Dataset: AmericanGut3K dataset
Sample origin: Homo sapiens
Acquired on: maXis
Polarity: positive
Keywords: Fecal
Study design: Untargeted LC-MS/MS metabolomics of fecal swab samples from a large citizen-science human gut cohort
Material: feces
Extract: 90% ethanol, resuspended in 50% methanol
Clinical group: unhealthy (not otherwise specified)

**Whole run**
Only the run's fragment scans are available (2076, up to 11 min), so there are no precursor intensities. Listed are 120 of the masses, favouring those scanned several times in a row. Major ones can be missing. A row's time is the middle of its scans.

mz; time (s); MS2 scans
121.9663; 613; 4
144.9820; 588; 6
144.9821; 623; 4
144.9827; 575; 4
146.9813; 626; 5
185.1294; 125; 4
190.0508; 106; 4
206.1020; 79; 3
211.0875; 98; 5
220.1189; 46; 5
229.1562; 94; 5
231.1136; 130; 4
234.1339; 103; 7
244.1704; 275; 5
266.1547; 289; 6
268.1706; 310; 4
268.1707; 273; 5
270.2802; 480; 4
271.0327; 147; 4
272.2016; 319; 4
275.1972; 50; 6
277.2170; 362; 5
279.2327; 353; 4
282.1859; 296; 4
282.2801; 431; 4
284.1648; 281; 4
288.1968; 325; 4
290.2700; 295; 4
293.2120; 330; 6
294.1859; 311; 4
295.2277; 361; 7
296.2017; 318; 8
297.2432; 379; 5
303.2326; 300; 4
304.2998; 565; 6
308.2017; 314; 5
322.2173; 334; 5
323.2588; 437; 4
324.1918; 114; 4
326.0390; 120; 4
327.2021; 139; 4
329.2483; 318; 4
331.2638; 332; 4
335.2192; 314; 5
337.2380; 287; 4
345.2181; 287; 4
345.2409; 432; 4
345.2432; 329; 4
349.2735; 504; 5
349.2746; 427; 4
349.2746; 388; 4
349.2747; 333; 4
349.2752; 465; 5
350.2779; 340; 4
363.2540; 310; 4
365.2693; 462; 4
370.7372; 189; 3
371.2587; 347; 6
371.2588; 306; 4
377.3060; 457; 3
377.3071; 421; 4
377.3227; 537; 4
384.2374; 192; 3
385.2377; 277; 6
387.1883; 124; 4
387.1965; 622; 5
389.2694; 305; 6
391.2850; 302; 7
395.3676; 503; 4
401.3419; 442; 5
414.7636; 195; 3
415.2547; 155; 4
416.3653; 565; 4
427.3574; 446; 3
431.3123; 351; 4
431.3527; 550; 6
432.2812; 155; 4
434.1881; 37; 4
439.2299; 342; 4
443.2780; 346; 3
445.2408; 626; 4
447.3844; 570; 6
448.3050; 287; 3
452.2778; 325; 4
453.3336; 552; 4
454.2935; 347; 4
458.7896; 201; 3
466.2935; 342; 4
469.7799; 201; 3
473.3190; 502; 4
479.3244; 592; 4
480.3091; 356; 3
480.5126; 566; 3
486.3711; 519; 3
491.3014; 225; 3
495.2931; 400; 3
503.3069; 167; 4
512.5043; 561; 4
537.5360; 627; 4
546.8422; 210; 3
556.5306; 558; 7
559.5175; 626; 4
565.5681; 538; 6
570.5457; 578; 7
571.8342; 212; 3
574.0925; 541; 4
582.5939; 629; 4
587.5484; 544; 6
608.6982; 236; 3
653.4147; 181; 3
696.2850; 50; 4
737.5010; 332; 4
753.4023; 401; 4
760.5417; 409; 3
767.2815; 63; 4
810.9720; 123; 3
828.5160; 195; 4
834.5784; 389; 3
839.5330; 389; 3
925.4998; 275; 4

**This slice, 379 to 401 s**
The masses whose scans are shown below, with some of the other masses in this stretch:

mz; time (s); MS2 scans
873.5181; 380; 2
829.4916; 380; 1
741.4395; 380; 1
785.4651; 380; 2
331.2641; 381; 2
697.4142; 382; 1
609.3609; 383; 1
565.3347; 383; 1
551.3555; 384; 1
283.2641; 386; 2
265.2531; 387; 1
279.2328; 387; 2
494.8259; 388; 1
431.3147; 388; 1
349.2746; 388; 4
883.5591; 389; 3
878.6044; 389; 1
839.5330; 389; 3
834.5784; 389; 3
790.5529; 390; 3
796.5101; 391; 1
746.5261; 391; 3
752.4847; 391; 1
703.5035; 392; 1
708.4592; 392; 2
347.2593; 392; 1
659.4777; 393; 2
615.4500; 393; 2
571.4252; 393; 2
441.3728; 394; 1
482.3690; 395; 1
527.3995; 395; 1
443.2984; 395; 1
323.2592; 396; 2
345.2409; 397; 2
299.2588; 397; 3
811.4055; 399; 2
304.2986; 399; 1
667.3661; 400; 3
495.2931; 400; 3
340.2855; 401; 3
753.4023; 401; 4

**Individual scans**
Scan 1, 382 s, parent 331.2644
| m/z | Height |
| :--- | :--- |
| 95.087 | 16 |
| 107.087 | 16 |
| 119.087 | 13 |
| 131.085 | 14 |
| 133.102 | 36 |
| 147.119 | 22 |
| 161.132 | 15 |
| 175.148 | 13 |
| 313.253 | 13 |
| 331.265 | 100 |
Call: Composition C22H35O2+; not identified further. Estimated probability 1.00.
Peak assignments:
  m/z 95.087 C7H11+
  m/z 107.087 C8H11+
  m/z 119.087 C9H11+
  m/z 131.085 C10H11+
  m/z 161.132 C12H17+ (C10H18O2 lost)
  m/z 175.148 C13H19+ (C9H16O2 lost)
  m/z 313.253 C22H33O+ (H2O lost)
  m/z 331.265 precursor

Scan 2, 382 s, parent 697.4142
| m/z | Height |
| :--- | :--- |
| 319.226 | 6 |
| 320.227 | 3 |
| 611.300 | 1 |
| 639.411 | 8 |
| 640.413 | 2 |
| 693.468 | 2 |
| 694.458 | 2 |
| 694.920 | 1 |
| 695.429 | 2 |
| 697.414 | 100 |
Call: Tentative composition C35H62NaO12+. This ion alone may not settle the call.

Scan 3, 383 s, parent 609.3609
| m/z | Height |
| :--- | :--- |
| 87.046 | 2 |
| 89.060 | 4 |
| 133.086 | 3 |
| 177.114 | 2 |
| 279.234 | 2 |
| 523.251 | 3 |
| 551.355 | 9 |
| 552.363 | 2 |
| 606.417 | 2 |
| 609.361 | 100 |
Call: Tentative composition C31H54NaO10+. This ion alone may not settle the call. Estimated probability 0.72.
Peak assignments:
  m/z 89.060 C4H9O2+
  m/z 279.234 C18H31O2+
  m/z 523.251 C25H40NaO10+ (C6H14 lost)
  m/z 551.355 C29H52NaO8+ (C2H2O2 lost)
  m/z 609.361 precursor

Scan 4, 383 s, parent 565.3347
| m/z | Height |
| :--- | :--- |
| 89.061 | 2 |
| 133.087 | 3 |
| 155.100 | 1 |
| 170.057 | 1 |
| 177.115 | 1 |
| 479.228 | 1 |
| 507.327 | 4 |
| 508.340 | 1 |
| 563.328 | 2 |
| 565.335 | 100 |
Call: Composition C29H50NaO9+; not identified further. This ion alone may not settle the call.

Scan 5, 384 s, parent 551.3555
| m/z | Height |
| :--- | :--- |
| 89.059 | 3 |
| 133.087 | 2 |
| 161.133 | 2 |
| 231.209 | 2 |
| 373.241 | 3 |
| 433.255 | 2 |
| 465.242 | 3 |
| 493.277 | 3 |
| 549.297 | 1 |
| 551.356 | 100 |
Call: Tentative composition C29H52NaO8+. This ion alone may not settle the call.

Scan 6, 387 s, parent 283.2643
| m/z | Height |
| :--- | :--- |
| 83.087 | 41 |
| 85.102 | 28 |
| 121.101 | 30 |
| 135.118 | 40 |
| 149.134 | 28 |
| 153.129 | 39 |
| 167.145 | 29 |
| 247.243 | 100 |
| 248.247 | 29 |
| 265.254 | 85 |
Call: Composition C18H35O2+; not identified further. Estimated probability 1.00.
Peak assignments:
  m/z 83.087 C6H11+
  m/z 85.102 C6H13+ (C12H22O2 lost)
  m/z 121.101 C9H13+
  m/z 135.118 C10H15+
  m/z 149.134 C11H17+
  m/z 153.129 C10H17O+ (C8H18O lost)
  m/z 167.145 C11H19O+ (C7H16O lost)
  m/z 247.243 C18H31+ (2 H2O lost)
  m/z 265.254 C18H33O+ (H2O lost)

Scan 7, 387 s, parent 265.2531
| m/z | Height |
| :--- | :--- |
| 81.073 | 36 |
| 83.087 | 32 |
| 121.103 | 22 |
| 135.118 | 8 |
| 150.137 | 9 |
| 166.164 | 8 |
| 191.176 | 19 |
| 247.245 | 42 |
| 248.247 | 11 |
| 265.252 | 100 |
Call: By mass alone: 135.118 C10H15+, 83.087 C6H11+.

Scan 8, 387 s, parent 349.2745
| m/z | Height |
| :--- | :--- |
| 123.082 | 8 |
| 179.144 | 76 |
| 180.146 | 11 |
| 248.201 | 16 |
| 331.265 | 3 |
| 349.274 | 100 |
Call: C22H37O3+; most likely C22H36O3 as [M+H]+. No structure assigned. This scan alone may not settle the call. Estimated probability 0.76.
Possible structures for C22H36O3 [M+H]+ (probability):
  CCCC=Cc1oc(CCCCCCCCCCC(=O)O)c(C)c1C, p=12%
  12,15-Epoxy-13,14-dimethyleicosa-10,12,14-trienoic acid, CCCCCc1oc(C=CCCCCCCCCC(=O)O)c(C)c1C, p=7%
  other, p=81%
Peak assignments:
  m/z 179.144 C12H19O+ (C10H18O2 lost)
  m/z 331.265 C22H35O2+ (H2O lost)
  m/z 349.274 precursor

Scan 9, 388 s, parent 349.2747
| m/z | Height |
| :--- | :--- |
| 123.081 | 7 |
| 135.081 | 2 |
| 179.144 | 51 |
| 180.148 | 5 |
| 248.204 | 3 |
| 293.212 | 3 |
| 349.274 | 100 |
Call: C22H37O3+; most likely C22H36O3 as [M+H]+. No structure assigned. Estimated probability 0.94.
Possible structures for C22H36O3 [M+H]+ (probability):
  12,15-Epoxy-13,14-dimethyleicosa-10,12,14-trienoic acid, CCCCCc1oc(C=CCCCCCCCCC(=O)O)c(C)c1C, p=50%
  10-(4-octylfuran-3-yl)dec-8-enoic acid, CCCCCCCCc1cocc1CC=CCCCCCCC(=O)O, p=4%
  other, p=46%
Peak assignments:
  m/z 123.081 C8H11O+
  m/z 135.081 C9H11O+
  m/z 179.144 C12H19O+ (C10H18O2 lost)
  m/z 293.212 C18H29O3+ (C4H8 lost)
  m/z 349.274 precursor

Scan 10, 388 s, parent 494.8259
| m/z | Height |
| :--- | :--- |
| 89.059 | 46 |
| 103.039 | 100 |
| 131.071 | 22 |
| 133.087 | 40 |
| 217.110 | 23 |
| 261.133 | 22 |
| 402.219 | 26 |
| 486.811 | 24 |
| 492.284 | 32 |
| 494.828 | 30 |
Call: By mass alone: 103.039 C4H7O3+, 89.059 C4H9O2+. Commonly read as 89.059 (polyethylene glycol unit), though other structures fit.

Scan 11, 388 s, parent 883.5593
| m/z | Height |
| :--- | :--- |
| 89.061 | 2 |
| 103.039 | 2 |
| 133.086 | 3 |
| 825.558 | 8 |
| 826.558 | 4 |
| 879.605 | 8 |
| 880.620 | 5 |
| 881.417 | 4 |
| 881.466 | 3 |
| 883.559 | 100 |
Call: By mass alone: 103.039 C4H7O3+, 89.061 C4H9O2+. Commonly read as 89.061 (polyethylene glycol unit), though other structures fit.

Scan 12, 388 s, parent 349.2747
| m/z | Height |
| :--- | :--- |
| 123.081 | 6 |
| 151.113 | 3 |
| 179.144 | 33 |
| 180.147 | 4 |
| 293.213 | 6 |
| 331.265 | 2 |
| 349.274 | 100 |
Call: Composition C22H37O3+; not identified further. Estimated probability 1.00.
Peak assignments:
  m/z 123.081 C8H11O+
  m/z 151.113 C10H15O+ (C12H22O2 lost)
  m/z 179.144 C12H19O+ (C10H18O2 lost)
  m/z 293.213 C18H29O3+ (C4H8 lost)
  m/z 331.265 C22H35O2+ (H2O lost)
  m/z 349.274 precursor

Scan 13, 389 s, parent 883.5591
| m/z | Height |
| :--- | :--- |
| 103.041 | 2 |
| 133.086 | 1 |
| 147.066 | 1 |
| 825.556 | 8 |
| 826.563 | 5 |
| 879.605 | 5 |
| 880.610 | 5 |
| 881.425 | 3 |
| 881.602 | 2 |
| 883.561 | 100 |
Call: Tentative composition C42H84NaO17+. This ion alone may not settle the call.

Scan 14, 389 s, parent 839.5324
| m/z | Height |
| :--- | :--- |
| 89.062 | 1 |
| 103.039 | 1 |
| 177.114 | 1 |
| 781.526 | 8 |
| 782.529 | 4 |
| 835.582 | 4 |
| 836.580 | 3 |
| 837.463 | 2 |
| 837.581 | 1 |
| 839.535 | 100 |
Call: Tentative composition C40H80NaO16+. This ion alone may not settle the call.

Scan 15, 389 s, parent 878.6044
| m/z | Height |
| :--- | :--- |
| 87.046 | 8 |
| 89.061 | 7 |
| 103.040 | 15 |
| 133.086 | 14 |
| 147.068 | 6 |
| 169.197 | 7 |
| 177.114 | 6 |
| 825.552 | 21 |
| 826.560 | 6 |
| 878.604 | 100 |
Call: Tentative composition C42H88NO17+. This scan alone may not settle the call. Estimated probability 0.86.
Peak assignments:
  m/z 89.061 C4H9O2+
  m/z 103.040 C4H7O3+
  m/z 826.560 C41H80NO15+
  m/z 878.604 precursor

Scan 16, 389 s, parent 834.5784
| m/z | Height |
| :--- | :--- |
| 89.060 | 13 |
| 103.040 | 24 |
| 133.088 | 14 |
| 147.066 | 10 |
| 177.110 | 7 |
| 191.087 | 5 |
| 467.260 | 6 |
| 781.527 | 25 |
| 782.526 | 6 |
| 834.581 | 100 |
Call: Tentative composition C40H84NO16+. This scan alone may not settle the call. Estimated probability 0.60.
Peak assignments:
  m/z 89.060 C4H9O2+
  m/z 103.040 C4H7O3+
  m/z 147.066 C6H11O4+
  m/z 191.087 C15H11+
  m/z 782.526 C39H76NO14+
  m/z 834.581 precursor

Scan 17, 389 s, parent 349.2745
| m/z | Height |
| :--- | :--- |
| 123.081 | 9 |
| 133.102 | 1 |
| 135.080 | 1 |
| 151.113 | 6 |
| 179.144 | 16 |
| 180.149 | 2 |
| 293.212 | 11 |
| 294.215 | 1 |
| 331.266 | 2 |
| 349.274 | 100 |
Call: Composition C22H37O3+; not identified further. Estimated probability 1.00.
Peak assignments:
  m/z 123.081 C8H11O+
  m/z 135.080 C9H11O+
  m/z 151.113 C10H15O+ (C12H22O2 lost)
  m/z 179.144 C12H19O+ (C10H18O2 lost)
  m/z 293.212 C18H29O3+ (C4H8 lost)
  m/z 331.266 C22H35O2+ (H2O lost)
  m/z 349.274 precursor

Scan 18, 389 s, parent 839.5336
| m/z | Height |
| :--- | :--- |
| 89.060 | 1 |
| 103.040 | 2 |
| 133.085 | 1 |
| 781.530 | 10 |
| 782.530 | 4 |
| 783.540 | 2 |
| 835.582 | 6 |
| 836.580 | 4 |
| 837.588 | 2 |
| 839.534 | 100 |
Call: By mass alone: 103.040 C4H7O3+, 89.060 C4H9O2+.

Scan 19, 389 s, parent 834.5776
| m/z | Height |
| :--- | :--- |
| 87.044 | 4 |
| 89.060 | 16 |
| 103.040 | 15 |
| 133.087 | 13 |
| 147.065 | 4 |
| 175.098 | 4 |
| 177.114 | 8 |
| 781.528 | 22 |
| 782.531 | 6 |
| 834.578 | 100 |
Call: By mass alone: 103.040 C4H7O3+, 89.060 C4H9O2+, 87.044 C4H7O2+. Commonly read as 89.060 (polyethylene glycol unit), though other structures fit.

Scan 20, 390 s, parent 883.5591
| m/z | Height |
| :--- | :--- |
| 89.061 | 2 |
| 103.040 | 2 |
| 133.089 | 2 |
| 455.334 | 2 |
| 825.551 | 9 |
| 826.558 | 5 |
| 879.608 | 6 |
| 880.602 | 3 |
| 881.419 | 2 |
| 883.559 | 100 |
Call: By mass alone: 103.040 C4H7O3+, 89.061 C4H9O2+. Commonly read as 89.061 (polyethylene glycol unit), though other structures fit.

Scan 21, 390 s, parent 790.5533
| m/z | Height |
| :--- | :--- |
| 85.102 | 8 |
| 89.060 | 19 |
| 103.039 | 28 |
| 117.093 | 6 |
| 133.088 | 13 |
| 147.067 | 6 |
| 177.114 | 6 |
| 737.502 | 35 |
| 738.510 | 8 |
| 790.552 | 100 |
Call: Composition C38H80NO15+; not identified further. This scan alone may not settle the call. Estimated probability 0.97.
Peak assignments:
  m/z 85.102 C6H13+
  m/z 89.060 C4H9O2+
  m/z 103.039 C4H7O3+
  m/z 147.067 C6H11O4+
  m/z 790.552 precursor

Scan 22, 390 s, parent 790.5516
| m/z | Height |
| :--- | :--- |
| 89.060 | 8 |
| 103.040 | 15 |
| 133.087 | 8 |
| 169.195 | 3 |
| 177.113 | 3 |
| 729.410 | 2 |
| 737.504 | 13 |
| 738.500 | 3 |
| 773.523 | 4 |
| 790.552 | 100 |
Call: By mass alone: 169.195 C12H25+, 103.040 C4H7O3+, 89.060 C4H9O2+. Commonly read as 89.060 (polyethylene glycol unit), though other structures fit.

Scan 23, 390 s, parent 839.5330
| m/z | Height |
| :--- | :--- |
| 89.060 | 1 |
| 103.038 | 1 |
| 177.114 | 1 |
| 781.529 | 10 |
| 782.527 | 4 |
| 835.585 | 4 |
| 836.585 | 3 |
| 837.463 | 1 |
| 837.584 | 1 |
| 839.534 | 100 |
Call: By mass alone: 89.060 C4H9O2+.

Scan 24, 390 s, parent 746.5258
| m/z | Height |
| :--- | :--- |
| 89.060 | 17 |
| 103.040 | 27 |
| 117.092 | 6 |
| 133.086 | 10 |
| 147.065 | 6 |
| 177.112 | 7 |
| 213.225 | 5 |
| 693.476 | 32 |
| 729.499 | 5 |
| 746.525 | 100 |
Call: Composition C36H76NO14+; not identified further. Estimated probability 0.97. Likely class: Carboxylic acids and derivatives.
Peak assignments:
  m/z 89.060 C4H9O2+
  m/z 103.040 C4H7O3+
  m/z 117.092 C6H13O2+
  m/z 729.499 C36H73O14+ (NH3 lost)
  m/z 746.525 precursor

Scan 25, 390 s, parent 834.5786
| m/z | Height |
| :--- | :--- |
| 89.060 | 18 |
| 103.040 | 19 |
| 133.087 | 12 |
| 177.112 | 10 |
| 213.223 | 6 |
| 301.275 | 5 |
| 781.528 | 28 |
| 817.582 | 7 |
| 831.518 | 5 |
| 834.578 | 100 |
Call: By mass alone: 103.040 C4H7O3+, 89.060 C4H9O2+. Commonly read as 89.060 (polyethylene glycol unit), though other structures fit.

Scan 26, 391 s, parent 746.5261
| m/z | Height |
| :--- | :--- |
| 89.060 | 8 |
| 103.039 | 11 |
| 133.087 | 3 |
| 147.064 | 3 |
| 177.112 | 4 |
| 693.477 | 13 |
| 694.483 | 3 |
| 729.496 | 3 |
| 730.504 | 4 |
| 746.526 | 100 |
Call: Composition C36H76NO14+; not identified further. Estimated probability 0.97.
Peak assignments:
  m/z 89.060 C4H9O2+
  m/z 103.039 C4H7O3+
  m/z 746.526 precursor

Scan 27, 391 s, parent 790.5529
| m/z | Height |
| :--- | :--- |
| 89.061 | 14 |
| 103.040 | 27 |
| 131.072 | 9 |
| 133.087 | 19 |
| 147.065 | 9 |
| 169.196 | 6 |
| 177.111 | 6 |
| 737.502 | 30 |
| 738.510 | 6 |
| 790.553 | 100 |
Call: C38H80NO15+; most likely C38H76O15 as [M+NH4]+. No structure assigned. This scan alone may not settle the call. Estimated probability 0.90.
Peak assignments:
  m/z 89.061 C4H9O2+
  m/z 103.040 C4H7O3+
  m/z 131.072 C6H11O3+
  m/z 147.065 C6H11O4+
  m/z 169.196 C12H25+
  m/z 790.553 precursor

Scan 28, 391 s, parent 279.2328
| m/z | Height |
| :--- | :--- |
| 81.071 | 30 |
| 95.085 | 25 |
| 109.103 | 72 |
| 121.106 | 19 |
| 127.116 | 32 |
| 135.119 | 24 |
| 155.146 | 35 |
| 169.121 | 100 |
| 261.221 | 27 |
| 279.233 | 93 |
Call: Tentative composition C18H31O2+. This scan alone may not settle the call.

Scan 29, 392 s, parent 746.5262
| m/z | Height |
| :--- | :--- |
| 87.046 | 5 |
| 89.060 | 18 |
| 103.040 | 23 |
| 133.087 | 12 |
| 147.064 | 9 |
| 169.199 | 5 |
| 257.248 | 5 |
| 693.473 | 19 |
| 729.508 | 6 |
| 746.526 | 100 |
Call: Tentative composition C36H76NO14+. Estimated probability 0.62.
Peak assignments:
  m/z 89.060 C4H9O2+
  m/z 103.040 C4H7O3+
  m/z 257.248 C16H33O2+
  m/z 746.526 precursor

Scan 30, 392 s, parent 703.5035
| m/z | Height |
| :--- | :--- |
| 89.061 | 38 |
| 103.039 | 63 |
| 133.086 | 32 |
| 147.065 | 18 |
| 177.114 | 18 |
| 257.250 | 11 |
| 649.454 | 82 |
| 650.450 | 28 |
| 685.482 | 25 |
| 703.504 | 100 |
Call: By mass alone: 103.039 C4H7O3+, 89.061 C4H9O2+. Commonly read as 89.061 (polyethylene glycol unit), though other structures fit.

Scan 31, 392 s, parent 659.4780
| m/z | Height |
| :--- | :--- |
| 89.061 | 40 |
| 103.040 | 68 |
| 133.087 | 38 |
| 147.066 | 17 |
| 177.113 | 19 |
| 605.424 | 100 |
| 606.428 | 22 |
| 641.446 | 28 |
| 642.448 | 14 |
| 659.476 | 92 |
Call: By mass alone: 103.040 C4H7O3+, 89.061 C4H9O2+. Commonly read as 89.061 (polyethylene glycol unit), though other structures fit.

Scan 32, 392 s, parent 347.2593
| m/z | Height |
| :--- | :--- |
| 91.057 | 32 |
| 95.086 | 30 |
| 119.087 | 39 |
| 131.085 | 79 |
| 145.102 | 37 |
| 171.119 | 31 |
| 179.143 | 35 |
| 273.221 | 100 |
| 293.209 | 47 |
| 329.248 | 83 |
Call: Composition C22H35O3+; not identified further.

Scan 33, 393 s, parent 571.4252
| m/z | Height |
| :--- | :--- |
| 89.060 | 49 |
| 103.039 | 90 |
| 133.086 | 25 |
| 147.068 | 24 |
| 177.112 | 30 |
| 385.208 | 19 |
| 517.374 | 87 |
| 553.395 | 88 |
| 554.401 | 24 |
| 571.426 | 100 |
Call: By mass alone: 103.039 C4H7O3+, 89.060 C4H9O2+. Commonly read as 89.060 (polyethylene glycol unit), though other structures fit.

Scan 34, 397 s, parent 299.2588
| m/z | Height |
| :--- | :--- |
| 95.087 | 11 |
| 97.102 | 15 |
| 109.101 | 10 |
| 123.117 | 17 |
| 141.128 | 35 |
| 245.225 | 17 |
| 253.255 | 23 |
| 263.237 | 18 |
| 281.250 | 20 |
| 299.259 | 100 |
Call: Composition C18H35O3+; not identified further. Estimated probability 1.00.
Peak assignments:
  m/z 95.087 C7H11+
  m/z 97.102 C7H13+
  m/z 109.101 C8H13+ (C10H22O3 lost)
  m/z 123.117 C9H15+ (C9H20O3 lost)
  m/z 141.128 C9H17O+ (C9H18O2 lost)
  m/z 253.255 C17H33O+ (CH2O2 lost)
  m/z 263.237 C18H31O+ (2 H2O lost)
  m/z 281.250 C18H33O2+ (H2O lost)
  m/z 299.259 precursor

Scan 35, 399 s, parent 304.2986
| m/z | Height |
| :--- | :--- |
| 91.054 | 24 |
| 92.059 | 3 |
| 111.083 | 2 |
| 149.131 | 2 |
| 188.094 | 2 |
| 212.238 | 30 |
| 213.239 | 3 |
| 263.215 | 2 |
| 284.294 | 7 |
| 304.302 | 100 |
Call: Composition C21H38N+; not identified further. Estimated probability 0.99. Likely class: Benzene and substituted derivatives.
Peak assignments:
  m/z 91.054 C7H7+
  m/z 212.238 C14H30N+ (C7H8 lost)
  m/z 304.302 precursor

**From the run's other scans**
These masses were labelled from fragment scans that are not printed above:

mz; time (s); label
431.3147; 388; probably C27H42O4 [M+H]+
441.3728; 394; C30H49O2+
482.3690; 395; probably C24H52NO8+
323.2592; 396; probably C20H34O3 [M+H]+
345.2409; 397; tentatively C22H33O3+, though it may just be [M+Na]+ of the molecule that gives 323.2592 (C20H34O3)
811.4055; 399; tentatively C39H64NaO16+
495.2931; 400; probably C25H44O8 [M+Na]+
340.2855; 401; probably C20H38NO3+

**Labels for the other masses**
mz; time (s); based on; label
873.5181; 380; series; probably a PEG-type polymer or detergent, in a series 44.026 Da apart in neutral mass
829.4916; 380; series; probably a PEG-type polymer or detergent, in a series 44.026 Da apart in neutral mass
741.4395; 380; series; probably a PEG-type polymer or detergent, in a series 44.026 Da apart in neutral mass
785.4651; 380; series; probably a PEG-type polymer or detergent, in a series 44.026 Da apart in neutral mass
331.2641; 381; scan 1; C22H35O2+
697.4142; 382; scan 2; tentatively C35H62NaO12+, in a PEG-type series, so probably a contaminant
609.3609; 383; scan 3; tentatively C31H54NaO10+
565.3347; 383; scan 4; probably C29H50NaO9+
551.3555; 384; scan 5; tentatively C29H52NaO8+
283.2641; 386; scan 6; C18H35O2+
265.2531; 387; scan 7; unknown
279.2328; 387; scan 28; tentatively C18H31O2+
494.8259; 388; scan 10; unknown
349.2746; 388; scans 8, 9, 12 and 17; probably C22H36O3 [M+H]+
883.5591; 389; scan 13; tentatively C42H84NaO17+
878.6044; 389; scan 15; tentatively C42H88NO17+
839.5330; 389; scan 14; tentatively C40H80NaO16+
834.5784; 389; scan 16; tentatively C40H84NO16+
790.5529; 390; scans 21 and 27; probably C38H76O15 [M+NH4]+
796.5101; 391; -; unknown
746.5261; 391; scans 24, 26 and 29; C36H76NO14+
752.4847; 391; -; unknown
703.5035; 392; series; probably a PEG-type polymer or detergent, in a series 44.026 Da apart in neutral mass
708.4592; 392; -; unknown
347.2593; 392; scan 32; probably C22H35O3+
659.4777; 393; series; probably a PEG-type polymer or detergent, in a series 44.026 Da apart in neutral mass
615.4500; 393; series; probably a PEG-type polymer or detergent, in a series 44.026 Da apart in neutral mass
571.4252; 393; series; probably a PEG-type polymer or detergent, in a series 44.026 Da apart in neutral mass
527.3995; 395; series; probably a PEG-type polymer or detergent, in a series 44.026 Da apart in neutral mass
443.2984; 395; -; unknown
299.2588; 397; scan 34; C18H35O3+
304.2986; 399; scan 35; C21H38N+
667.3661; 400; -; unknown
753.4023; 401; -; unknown